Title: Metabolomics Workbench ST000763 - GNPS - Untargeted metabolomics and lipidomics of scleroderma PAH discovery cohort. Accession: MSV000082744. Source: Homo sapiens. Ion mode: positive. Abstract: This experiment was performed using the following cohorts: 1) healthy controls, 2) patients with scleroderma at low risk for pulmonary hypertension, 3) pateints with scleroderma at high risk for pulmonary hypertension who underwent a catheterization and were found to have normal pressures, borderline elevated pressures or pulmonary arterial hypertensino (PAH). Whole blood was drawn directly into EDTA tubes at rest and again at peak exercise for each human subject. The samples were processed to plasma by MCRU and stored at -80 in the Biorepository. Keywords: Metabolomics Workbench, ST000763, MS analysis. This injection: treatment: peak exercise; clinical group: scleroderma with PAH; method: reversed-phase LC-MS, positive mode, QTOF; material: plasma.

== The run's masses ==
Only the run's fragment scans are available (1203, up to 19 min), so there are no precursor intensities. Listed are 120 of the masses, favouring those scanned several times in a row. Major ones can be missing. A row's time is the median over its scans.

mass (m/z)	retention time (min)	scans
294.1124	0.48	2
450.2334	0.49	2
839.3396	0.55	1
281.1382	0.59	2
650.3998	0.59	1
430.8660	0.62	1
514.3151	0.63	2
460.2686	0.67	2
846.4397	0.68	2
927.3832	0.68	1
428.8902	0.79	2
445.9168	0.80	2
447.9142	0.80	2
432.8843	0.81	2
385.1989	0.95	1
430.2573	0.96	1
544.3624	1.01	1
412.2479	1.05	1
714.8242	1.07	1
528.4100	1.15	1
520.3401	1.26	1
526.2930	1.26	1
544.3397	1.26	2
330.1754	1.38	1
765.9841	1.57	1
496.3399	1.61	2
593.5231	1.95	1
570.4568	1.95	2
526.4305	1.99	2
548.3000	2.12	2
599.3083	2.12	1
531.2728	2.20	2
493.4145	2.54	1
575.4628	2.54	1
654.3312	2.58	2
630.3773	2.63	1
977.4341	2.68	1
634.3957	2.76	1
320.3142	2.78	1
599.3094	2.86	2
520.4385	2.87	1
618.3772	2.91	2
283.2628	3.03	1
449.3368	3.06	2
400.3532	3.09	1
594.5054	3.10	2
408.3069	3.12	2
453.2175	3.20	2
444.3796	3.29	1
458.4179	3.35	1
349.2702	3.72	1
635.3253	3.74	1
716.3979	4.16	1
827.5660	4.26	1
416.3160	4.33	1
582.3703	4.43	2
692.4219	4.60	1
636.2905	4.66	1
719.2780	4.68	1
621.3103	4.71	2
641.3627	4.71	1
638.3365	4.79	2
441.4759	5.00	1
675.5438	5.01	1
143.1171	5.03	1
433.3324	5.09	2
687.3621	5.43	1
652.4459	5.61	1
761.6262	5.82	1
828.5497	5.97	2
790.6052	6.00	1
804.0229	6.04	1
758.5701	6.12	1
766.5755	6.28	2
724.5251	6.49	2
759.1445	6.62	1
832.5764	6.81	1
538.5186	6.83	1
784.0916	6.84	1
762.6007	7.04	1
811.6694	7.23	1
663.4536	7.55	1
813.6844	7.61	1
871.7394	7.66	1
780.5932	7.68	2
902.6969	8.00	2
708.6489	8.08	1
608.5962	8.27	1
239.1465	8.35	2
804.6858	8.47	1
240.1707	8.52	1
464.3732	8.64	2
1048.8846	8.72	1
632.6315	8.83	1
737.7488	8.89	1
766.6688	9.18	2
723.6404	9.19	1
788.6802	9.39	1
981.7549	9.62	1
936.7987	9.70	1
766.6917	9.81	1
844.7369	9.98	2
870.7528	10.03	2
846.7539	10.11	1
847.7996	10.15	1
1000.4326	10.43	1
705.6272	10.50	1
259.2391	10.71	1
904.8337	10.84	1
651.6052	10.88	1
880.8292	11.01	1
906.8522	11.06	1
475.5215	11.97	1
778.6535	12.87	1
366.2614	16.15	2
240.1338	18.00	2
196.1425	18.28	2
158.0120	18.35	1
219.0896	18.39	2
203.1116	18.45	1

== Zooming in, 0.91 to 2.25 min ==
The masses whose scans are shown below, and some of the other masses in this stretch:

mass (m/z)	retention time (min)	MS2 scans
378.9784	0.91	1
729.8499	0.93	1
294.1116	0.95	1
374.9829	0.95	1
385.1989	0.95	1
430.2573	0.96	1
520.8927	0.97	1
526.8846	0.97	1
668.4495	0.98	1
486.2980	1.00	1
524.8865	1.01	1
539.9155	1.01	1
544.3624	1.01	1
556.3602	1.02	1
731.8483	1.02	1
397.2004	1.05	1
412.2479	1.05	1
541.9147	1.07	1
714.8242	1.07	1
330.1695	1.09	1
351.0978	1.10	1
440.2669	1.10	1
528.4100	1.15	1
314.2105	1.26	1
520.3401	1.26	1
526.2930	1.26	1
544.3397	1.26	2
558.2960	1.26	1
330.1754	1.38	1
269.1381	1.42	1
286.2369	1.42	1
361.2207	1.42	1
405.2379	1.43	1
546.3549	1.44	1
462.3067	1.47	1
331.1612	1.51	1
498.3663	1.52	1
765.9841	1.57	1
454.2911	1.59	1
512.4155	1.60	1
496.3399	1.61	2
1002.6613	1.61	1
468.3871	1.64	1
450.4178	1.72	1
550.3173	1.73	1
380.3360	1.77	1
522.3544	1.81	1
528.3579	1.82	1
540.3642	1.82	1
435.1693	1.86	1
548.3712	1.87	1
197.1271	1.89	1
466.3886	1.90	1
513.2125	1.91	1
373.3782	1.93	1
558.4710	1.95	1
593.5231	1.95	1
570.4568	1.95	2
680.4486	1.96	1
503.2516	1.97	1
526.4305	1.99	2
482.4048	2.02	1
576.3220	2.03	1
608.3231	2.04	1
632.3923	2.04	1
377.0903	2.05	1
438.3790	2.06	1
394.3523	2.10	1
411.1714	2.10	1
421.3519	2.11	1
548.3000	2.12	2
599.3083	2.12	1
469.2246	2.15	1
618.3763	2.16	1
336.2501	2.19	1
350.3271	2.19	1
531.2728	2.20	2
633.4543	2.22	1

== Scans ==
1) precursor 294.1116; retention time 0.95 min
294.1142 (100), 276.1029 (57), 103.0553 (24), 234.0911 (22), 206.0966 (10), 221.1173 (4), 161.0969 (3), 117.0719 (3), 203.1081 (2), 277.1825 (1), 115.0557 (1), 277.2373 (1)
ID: oxaprozin, C18H15NO3, [M+H]+, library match (level 2). SMILES O=C(O)CCc1nc(-c2ccccc2)c(-c2ccccc2)o1.
Annotated peaks:
  294.1142 C18H16NO3+ (precursor)
  276.1029 C18H14NO2+ loss of H2O
  234.0911 C16H12NO+ loss of C2H4O2
  206.0966 C15H12N+ loss of C3H4O3
  103.0553 C8H7+ loss of C10H9NO3

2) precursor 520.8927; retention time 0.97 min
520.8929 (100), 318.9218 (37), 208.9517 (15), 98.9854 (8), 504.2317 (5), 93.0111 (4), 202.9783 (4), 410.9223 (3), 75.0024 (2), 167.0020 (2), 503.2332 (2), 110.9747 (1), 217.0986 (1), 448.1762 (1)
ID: Reads as inorganic or metal-containing ion.

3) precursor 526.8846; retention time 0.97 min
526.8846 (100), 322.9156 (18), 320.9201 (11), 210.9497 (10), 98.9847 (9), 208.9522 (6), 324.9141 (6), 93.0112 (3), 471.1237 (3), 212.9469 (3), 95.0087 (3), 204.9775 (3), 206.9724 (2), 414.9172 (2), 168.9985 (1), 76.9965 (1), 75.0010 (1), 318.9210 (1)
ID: Reads as inorganic or metal-containing ion.

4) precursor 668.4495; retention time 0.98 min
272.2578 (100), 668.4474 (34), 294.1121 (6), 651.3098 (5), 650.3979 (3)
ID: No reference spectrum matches. Tentative formulas, best first: C40H62NO7+ 0.12.

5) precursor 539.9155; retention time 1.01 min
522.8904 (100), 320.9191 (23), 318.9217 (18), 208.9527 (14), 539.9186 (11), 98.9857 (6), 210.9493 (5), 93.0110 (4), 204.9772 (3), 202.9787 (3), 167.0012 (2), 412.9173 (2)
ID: Reads as inorganic or metal-containing ion.

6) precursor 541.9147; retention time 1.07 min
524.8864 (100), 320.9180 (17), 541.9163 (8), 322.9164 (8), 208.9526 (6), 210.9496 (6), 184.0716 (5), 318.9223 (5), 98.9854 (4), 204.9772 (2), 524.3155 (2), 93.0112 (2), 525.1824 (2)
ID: Reads as inorganic or metal-containing ion.

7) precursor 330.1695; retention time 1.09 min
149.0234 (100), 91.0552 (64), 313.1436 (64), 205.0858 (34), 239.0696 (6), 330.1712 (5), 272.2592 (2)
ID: Benzyl butyl phthalate, CCCCOC(=O)c1ccccc1C(=O)OCc1ccccc1 or a close isomer (C19H20O4, [M+NH4]+).
Annotated peaks:
  330.1712 C19H24NO4+ (precursor)
  313.1436 C19H21O4+ loss of NH3
  205.0858 C12H13O3+ loss of C7H11NO
  149.0234 C8H5O3+ loss of C11H19NO
  91.0552 C7H7+

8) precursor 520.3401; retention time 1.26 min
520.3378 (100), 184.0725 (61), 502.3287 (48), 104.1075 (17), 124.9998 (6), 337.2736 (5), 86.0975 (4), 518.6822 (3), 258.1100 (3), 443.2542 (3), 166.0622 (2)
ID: Level 3: LPC 18:2 | C26H50NO7P | [M+H]+. Double-bond position and branching are not determined.
Annotated peaks:
  520.3378 C26H51NO7P+ (precursor)
  502.3287 C26H49NO6P+ loss of H2O
  443.2542 C23H40O6P+
  337.2736 C21H37O3+ loss of C5H14NO4P
  258.1100 C8H21NO6P+
  184.0725 C5H15NO4P+
  124.9998 C2H6O4P+
  104.1075 C5H14NO+
  86.0975 C5H12N+

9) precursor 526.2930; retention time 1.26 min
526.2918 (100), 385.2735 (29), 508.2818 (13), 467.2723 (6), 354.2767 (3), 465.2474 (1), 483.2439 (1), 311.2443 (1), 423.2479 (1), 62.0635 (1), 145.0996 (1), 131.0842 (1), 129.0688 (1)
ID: Lipid: LPE 22:6 (C27H44NO7P, [M+H]+).
Annotated peaks:
  526.2918 C27H45NO7P+ (precursor)
  508.2818 C27H43NO6P+ loss of H2O
  385.2735 C25H37O3+ loss of C2H8NO4P

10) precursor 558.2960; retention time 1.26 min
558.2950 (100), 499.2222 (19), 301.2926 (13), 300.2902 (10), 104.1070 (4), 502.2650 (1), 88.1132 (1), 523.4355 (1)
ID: Elutes with scan 8, and together they fit one molecule, C26H50NO7P, as [M+H]+ there and [M+K]+ here. Tentatively the lipid LPC 18:2 (C26H50NO7P, [M+K]+). Another ion of the same compound would help confirm this.
Annotated peaks:
  558.2950 C26H50KNO7P+ (precursor)
  499.2222 C23H41KO7P+ loss of C3H9N
  300.2902 C18H38NO2+
  104.1070 C5H14NO+
  88.1132 C5H14N+

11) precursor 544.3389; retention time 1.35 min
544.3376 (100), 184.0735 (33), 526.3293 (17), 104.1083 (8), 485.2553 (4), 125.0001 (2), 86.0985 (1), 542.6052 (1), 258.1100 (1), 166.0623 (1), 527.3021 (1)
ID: LPC 20:4, C28H50NO7P, [M+H]+; lysophosphatidylcholine by its class-specific fragments.
Annotated peaks:
  544.3376 C28H51NO7P+ (precursor)
  526.3293 C28H49NO6P+ loss of H2O
  184.0735 C5H15NO4P+
  125.0001 C2H6O4P+

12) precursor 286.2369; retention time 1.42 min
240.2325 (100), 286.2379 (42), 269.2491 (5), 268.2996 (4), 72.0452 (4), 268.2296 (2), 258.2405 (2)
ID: Likely formula C16H31NO3 ([M+H]+, ion C16H32NO3+).
Possible structures for C16H31NO3 [M+H]+ (probability):
  CCCCCCCCCCCN1CC(O)CC1C(=O)O, p=43%
  5-oxo-5-(undecylamino)pentanoic acid, CCCCCCCCCCCNC(=O)CCCC(=O)O, p=5%
  14-(dimethylamino)-14-oxotetradecanoic acid, CN(C)C(=O)CCCCCCCCCCCCC(=O)O, p=5%
  other, p=47%
Annotated peaks:
  286.2379 C16H32NO3+ (precursor)
  240.2325 C15H30NO+ loss of CH2O2

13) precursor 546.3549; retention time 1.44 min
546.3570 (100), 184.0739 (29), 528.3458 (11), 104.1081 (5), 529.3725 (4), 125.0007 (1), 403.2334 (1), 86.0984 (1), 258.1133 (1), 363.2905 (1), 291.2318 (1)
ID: Fragments are those of a lysophosphatidylcholine. Mass fits LPC 20:3, C28H52NO7P, as [M+H]+.
Annotated peaks:
  546.3570 C28H53NO7P+ (precursor)
  528.3458 C28H51NO6P+ loss of H2O
  184.0739 C5H15NO4P+
  125.0007 C2H6O4P+
  104.1081 C5H14NO+

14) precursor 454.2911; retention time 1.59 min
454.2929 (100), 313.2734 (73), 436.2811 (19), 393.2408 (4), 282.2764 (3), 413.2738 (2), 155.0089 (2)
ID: Level 3: LPE 16:0 | C21H44NO7P | [M+H]+. The spectrum gives chain length, not branching or attachment site.
Annotated peaks:
  454.2929 C21H45NO7P+ (precursor)
  436.2811 C21H43NO6P+ loss of H2O
  393.2408 C19H38O6P+ loss of C2H7NO
  313.2734 C19H37O3+ loss of C2H8NO4P

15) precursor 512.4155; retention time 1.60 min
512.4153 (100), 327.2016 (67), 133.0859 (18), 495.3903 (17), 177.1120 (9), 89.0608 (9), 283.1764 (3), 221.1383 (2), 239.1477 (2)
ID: Likely formula C26H54O8 ([M+NH4]+, ion C26H58NO8+). Class: Organooxygen compounds.
Possible structures for C26H54O8 [M+NH4]+ (probability):
  Dodecylheptaglycol, CCCCCCCCCCCCOCCOCCOCCOCCOCCOCCOCCO, p=18%
  CCCCCCCCCCC(C)OCCOCCOCCOCCOCCOCCOCCO (in silico), p=7%
  CCCCCCCC(CCCC)OCCOCCOCCOCCOCCOCCOCCO, p=6%
  other, p=69%
Annotated peaks:
  512.4153 C26H58NO8+ (precursor)
  495.3903 C26H55O8+ loss of NH3
  327.2016 C14H31O8+ loss of C12H27N
  283.1764 C12H27O7+
  177.1120 C8H17O4+
  133.0859 C6H13O3+
  89.0608 C4H9O2+

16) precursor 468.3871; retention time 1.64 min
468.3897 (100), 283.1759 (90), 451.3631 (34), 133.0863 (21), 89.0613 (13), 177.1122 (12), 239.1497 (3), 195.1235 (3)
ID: Likely formula C24H50O7 ([M+NH4]+, ion C24H54NO7+).
Possible structures for C24H50O7 [M+NH4]+ (probability):
  Hexaethylene glycol monododecyl ether, CCCCCCCCCCCCOCCOCCOCCOCCOCCOCCO, p=45%
  CCCCCCCCCCC(C)OCCOCCOCCOCCOCCOCCO (in silico), p=4%
  CCCCCCCC(CCCC)OCCOCCOCCOCCOCCOCCO, p=3%
  other, p=48%
Annotated peaks:
  468.3897 C24H54NO7+ (precursor)
  451.3631 C24H51O7+ loss of NH3
  283.1759 C12H27O7+ loss of C12H27N

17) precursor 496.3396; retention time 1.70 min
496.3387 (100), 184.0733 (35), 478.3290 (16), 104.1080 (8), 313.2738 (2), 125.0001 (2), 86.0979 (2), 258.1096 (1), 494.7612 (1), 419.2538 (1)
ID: Lipid: LPC 16:0 (C24H50NO7P, [M+H]+). The spectrum gives chain length, not branching or attachment site.
Annotated peaks:
  496.3387 C24H51NO7P+ (precursor)
  478.3290 C24H49NO6P+ loss of H2O
  313.2738 C19H37O3+ loss of C5H14NO4P
  184.0733 C5H15NO4P+
  125.0001 C2H6O4P+
  104.1080 C5H14NO+

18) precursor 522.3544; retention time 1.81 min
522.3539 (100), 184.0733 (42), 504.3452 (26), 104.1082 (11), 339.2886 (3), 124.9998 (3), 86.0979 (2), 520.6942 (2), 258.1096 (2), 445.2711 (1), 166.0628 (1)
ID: Level 3: LPC 18:1 | C26H52NO7P | [M+H]+.
Annotated peaks:
  522.3539 C26H53NO7P+ (precursor)
  504.3452 C26H51NO6P+ loss of H2O
  339.2886 C21H39O3+ loss of C5H14NO4P
  184.0733 C5H15NO4P+
  124.9998 C2H6O4P+
  104.1082 C5H14NO+

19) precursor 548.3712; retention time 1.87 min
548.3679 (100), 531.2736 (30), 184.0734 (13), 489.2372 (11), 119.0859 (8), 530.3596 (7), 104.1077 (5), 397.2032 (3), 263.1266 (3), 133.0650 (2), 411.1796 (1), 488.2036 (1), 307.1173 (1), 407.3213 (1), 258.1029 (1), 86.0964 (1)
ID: LPC 20:2, C28H54NO7P, [M+H]+; lysophosphatidylcholine by its class-specific fragments.
Annotated peaks:
  548.3679 C28H55NO7P+ (precursor)
  530.3596 C28H53NO6P+ loss of H2O
  263.1266 C15H19O4+
  184.0734 C5H15NO4P+
  133.0650 C9H9O+
  119.0859 C9H11+
  104.1077 C5H14NO+

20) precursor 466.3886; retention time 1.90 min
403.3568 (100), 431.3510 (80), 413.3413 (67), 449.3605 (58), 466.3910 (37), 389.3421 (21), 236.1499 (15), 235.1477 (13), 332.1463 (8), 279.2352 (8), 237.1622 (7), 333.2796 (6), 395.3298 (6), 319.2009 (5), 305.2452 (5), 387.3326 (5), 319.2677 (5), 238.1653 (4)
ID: Composition C28H52NO4+; not identified further.
Annotated peaks:
  466.3910 C28H52NO4+ (precursor)
  449.3605 C28H49O4+ loss of NH3
  431.3510 C28H47O3+ loss of H2O + NH3
  413.3413 C28H45O2+ loss of 2 H2O + NH3
  403.3568 C27H47O2+ loss of CH5NO2
  395.3298 C28H43O+
  389.3421 C26H45O2+ loss of C2H7NO2
  333.2796 C22H37O2+ loss of C6H15NO2
  235.1477 C18H19+

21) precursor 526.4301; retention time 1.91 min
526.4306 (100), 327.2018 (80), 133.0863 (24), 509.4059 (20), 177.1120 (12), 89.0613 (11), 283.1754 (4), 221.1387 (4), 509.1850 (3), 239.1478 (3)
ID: Likely formula C27H56O8 ([M+NH4]+, ion C27H60NO8+). Class: Organooxygen compounds.
Annotated peaks:
  526.4306 C27H60NO8+ (precursor)
  509.4059 C27H57O8+ loss of NH3
  327.2018 C14H31O8+ loss of C13H29N
  283.1754 C12H27O7+

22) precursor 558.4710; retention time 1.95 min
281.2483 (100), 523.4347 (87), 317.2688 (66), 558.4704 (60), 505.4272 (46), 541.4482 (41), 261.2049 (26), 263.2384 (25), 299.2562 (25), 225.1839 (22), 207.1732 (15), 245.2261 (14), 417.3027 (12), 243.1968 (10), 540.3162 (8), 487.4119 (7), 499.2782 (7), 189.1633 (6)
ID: Best ion formula, uncertain: C32H64NO6+.
Annotated peaks:
  558.4704 C32H64NO6+ (precursor)
  541.4482 C32H61O6+ loss of NH3
  523.4347 C32H59O5+ loss of H2O + NH3
  505.4272 C32H57O4+ loss of 2 H2O + NH3
  487.4119 C32H55O3+
  317.2688 C18H37O4+
  281.2483 C18H33O2+
  263.2384 C18H31O+
  261.2049 C14H29O4+
  245.2261 C18H29+
  243.1968 C14H27O3+
  225.1839 C14H25O2+
  207.1732 C14H23O+
  189.1633 C14H21+

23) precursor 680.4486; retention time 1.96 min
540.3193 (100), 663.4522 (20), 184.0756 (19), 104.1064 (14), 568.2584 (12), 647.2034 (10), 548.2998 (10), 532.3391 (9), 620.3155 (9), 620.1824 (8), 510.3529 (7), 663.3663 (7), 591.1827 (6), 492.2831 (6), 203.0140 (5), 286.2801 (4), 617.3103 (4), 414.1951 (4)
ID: Best ion formula, uncertain: C34H67NO10P+. This scan alone may not settle the call.

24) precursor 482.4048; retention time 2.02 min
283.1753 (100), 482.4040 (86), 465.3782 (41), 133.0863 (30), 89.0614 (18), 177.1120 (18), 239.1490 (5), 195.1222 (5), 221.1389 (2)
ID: Likely formula C25H52O7 ([M+NH4]+, ion C25H56NO7+).
Possible structures for C25H52O7 [M+NH4]+ (probability):
  CCCCCCCCCCCCCOCCOCCOCCOCCOCCOCCO, p=22%
  CCCCCCCCCCCC(C)OCCOCCOCCOCCOCCOCCO (in silico), p=10%
  other, p=68%
Annotated peaks:
  482.4040 C25H56NO7+ (precursor)
  465.3782 C25H53O7+ loss of NH3
  283.1753 C12H27O7+ loss of C13H29N
  239.1490 C10H23O6+
  195.1222 C8H19O5+

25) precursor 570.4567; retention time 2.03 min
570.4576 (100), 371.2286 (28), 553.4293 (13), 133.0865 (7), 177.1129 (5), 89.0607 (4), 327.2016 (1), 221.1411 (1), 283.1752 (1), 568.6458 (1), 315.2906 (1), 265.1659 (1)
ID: Likely formula C29H60O9 ([M+NH4]+, ion C29H64NO9+).
Possible structures for C29H60O9 [M+NH4]+ (probability):
  CCCCCCCCCCCC(C)OCCOCCOCCOCCOCCOCCOCCOCCO, p=23%
  CCCCCCCCCCCCCOCCOCCOCCOCCOCCOCCOCCOCCO, p=6%
  CCCCCCC(CCCCCC)OCCOCCOCCOCCOCCOCCOCCOCCO (in silico), p=3%
  other, p=68%
Annotated peaks:
  570.4576 C29H64NO9+ (precursor)
  553.4293 C29H61O9+ loss of NH3
  371.2286 C16H35O9+ loss of C13H29N
  327.2016 C14H31O8+
  177.1129 C8H17O4+
  133.0865 C6H13O3+
  89.0607 C4H9O2+

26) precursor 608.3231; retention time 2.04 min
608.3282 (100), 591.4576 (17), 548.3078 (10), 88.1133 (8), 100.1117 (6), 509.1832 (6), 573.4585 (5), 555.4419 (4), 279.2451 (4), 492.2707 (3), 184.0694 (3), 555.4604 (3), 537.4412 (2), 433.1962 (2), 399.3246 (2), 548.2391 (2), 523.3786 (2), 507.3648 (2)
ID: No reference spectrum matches. No confident formula. Small ions: 100.1117 C6H14N+, 88.1133 C5H14N+.

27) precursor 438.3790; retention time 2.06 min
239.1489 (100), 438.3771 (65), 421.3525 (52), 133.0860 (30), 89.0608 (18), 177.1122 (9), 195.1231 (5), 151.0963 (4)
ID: Likely formula C23H48O6 ([M+NH4]+, ion C23H52NO6+).
Possible structures for C23H48O6 [M+NH4]+ (probability):
  2-[2-[2-[2-(2-tridecoxyethoxy)ethoxy]ethoxy]ethoxy]ethanol, CCCCCCCCCCCCCOCCOCCOCCOCCOCCO, p=20%
  CCCCCCCCCCCC(C)OCCOCCOCCOCCOCCO (in silico), p=8%
  CC(C)CC(C)CCCC(C)CCOCCOCCOCCOCCOCCO, p=3%
  other, p=69%
Annotated peaks:
  438.3771 C23H52NO6+ (precursor)
  421.3525 C23H49O6+ loss of NH3
  239.1489 C10H23O6+ loss of C13H29N
  195.1231 C8H19O5+
  151.0963 C6H15O4+

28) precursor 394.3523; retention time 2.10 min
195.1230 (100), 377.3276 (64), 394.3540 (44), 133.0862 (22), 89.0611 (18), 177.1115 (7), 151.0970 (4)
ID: Likely formula C21H44O5 ([M+NH4]+, ion C21H48NO5+). Class: Organooxygen compounds.
Possible structures for C21H44O5 [M+NH4]+ (probability):
  2-[2-[2-(2-tridecoxyethoxy)ethoxy]ethoxy]ethanol, CCCCCCCCCCCCCOCCOCCOCCOCCO, p=26%
  2-[2-[2-[2-(11-methyldodecoxy)ethoxy]ethoxy]ethoxy]ethanol, CC(C)CCCCCCCCCCOCCOCCOCCOCCO, p=3%
  other, p=71%
Annotated peaks:
  394.3540 C21H48NO5+ (precursor)
  377.3276 C21H45O5+ loss of NH3
  195.1230 C8H19O5+ loss of C13H29N
  151.0970 C6H15O4+

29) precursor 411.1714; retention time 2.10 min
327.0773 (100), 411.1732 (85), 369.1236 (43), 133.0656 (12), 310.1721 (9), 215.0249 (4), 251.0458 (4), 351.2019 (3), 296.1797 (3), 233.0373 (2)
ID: Likely formula C24H27O4P ([M+H]+, ion C24H28O4P+).
Possible structures for C24H27O4P [M+H]+ (probability):
  Bis(2-isopropylphenyl) phenyl phosphate, CC(C)c1ccccc1OP(=O)(Oc1ccccc1)Oc1ccccc1C(C)C, p=18%
  other, p=82%
Annotated peaks:
  411.1732 C24H28O4P+ (precursor)
  369.1236 C21H22O4P+ loss of C3H6
  327.0773 C18H16O4P+ loss of C6H12
  133.0656 C9H9O+

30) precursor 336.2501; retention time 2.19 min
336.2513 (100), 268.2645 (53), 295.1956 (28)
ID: Likely formula C18H35NO3 ([M+Na]+, ion C18H35NNaO3+). Another ion of the same compound would help confirm this.
Annotated peaks:
  336.2513 C18H35NNaO3+ (precursor)
  268.2645 C17H34NO+ loss of CHNaO2

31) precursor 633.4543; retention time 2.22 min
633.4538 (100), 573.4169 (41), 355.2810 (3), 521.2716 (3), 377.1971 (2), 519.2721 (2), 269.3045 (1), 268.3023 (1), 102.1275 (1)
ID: Best ion formula, uncertain: C32H66NaO10+. Another ion of the same compound would help confirm this.

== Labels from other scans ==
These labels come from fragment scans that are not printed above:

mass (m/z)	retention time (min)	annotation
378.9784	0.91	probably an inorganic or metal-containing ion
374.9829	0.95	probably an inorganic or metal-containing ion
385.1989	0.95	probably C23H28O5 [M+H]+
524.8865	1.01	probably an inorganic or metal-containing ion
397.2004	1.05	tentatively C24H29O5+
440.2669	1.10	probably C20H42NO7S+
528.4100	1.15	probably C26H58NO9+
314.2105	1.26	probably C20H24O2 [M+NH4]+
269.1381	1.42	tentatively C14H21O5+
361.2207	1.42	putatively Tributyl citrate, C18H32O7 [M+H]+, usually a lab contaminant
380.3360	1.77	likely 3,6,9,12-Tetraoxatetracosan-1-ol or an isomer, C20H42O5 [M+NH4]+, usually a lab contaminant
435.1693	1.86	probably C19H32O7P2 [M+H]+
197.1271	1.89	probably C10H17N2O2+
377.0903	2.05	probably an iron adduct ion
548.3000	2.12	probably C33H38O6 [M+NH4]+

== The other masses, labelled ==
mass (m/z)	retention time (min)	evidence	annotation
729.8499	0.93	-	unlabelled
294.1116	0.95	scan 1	putatively oxaprozin, C18H15NO3 [M+H]+
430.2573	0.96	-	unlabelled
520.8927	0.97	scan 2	probably an inorganic or metal-containing ion
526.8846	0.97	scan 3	probably an inorganic or metal-containing ion
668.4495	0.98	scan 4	unlabelled
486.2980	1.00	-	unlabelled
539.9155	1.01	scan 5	probably an inorganic or metal-containing ion
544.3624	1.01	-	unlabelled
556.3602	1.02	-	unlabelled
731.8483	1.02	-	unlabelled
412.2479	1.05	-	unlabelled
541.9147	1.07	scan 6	probably an inorganic or metal-containing ion
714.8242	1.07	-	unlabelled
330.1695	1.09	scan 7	Benzyl butyl phthalate or an isomer, C19H20O4 [M+NH4]+, usually a lab contaminant
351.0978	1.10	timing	probably [M+K]+ of the molecule that gives 330.1695 (Benzyl butyl phthalate or an isomer), usually a lab contaminant
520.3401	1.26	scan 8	LPC 18:2, C26H50NO7P [M+H]+
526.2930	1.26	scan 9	LPE 22:6, C27H44NO7P [M+H]+
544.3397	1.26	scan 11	LPC 20:4, C28H50NO7P [M+H]+
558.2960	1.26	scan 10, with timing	probably [M+K]+ of the molecule that gives 520.3401 (LPC 18:2)
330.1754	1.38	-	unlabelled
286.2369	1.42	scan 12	probably C16H31NO3 [M+H]+
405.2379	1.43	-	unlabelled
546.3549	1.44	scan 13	LPC 20:3, C28H52NO7P [M+H]+
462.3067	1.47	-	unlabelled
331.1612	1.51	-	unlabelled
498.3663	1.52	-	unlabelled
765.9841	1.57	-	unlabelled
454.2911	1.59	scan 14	LPE 16:0, C21H44NO7P [M+H]+
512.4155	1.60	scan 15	probably C26H54O8 [M+NH4]+
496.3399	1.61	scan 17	LPC 16:0, C24H50NO7P [M+H]+
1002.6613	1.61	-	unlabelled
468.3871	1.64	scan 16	probably C24H50O7 [M+NH4]+
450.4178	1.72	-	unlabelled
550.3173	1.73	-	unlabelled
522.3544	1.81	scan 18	LPC 18:1, C26H52NO7P [M+H]+
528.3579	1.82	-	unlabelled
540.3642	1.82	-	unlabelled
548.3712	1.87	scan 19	LPC 20:2, C28H54NO7P [M+H]+
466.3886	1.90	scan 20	C28H52NO4+
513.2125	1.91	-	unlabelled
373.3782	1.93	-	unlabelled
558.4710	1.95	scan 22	tentatively C32H64NO6+
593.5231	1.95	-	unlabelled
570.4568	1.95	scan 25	probably C29H60O9 [M+NH4]+, in a PEG-type series, so probably a contaminant
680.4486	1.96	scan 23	tentatively C34H67NO10P+
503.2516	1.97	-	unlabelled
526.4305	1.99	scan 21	probably C27H56O8 [M+NH4]+, in a PEG-type series, so probably a contaminant
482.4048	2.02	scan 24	probably C25H52O7 [M+NH4]+, in a PEG-type series, so probably a contaminant
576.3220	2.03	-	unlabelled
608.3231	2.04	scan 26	unlabelled
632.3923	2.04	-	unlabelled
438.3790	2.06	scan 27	probably C23H48O6 [M+NH4]+, in a PEG-type series, so probably a contaminant
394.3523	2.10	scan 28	probably C21H44O5 [M+NH4]+, in a PEG-type series, so probably a contaminant
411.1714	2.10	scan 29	probably C24H27O4P [M+H]+
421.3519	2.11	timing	probably [M+H]+ of the molecule that gives 438.3790 (C23H48O6), in a PEG-type series, so probably a contaminant
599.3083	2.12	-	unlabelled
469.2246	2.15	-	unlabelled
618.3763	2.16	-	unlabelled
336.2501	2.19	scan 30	probably C18H35NO3 [M+Na]+
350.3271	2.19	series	likely an ethoxylated polymer, in a series with steps of C2H4O
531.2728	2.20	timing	probably [M+H]+ of the molecule that gives 548.3000 (C33H38O6)
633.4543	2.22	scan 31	tentatively C32H66NaO10+

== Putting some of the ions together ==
- At 1.09 min, 2 masses probably come from one molecule, Benzyl butyl phthalate or an isomer (C19H20O4), usually a lab contaminant: 330.1695 [M+NH4]+ and 351.0978 [M+K]+.
- At 1.26 min, 2 masses probably come from one molecule, LPC 18:2 (C26H50NO7P): 520.3401 [M+H]+ and 558.2960 [M+K]+.
- At 2.06 min, 2 masses probably come from one molecule, C23H48O6, in a PEG-type series, so probably a contaminant: 438.3790 [M+NH4]+ and 421.3519 [M+H]+.
- At 2.12 min, 2 masses probably come from one molecule, C33H38O6: 548.3000 [M+NH4]+ and 531.2728 [M+H]+.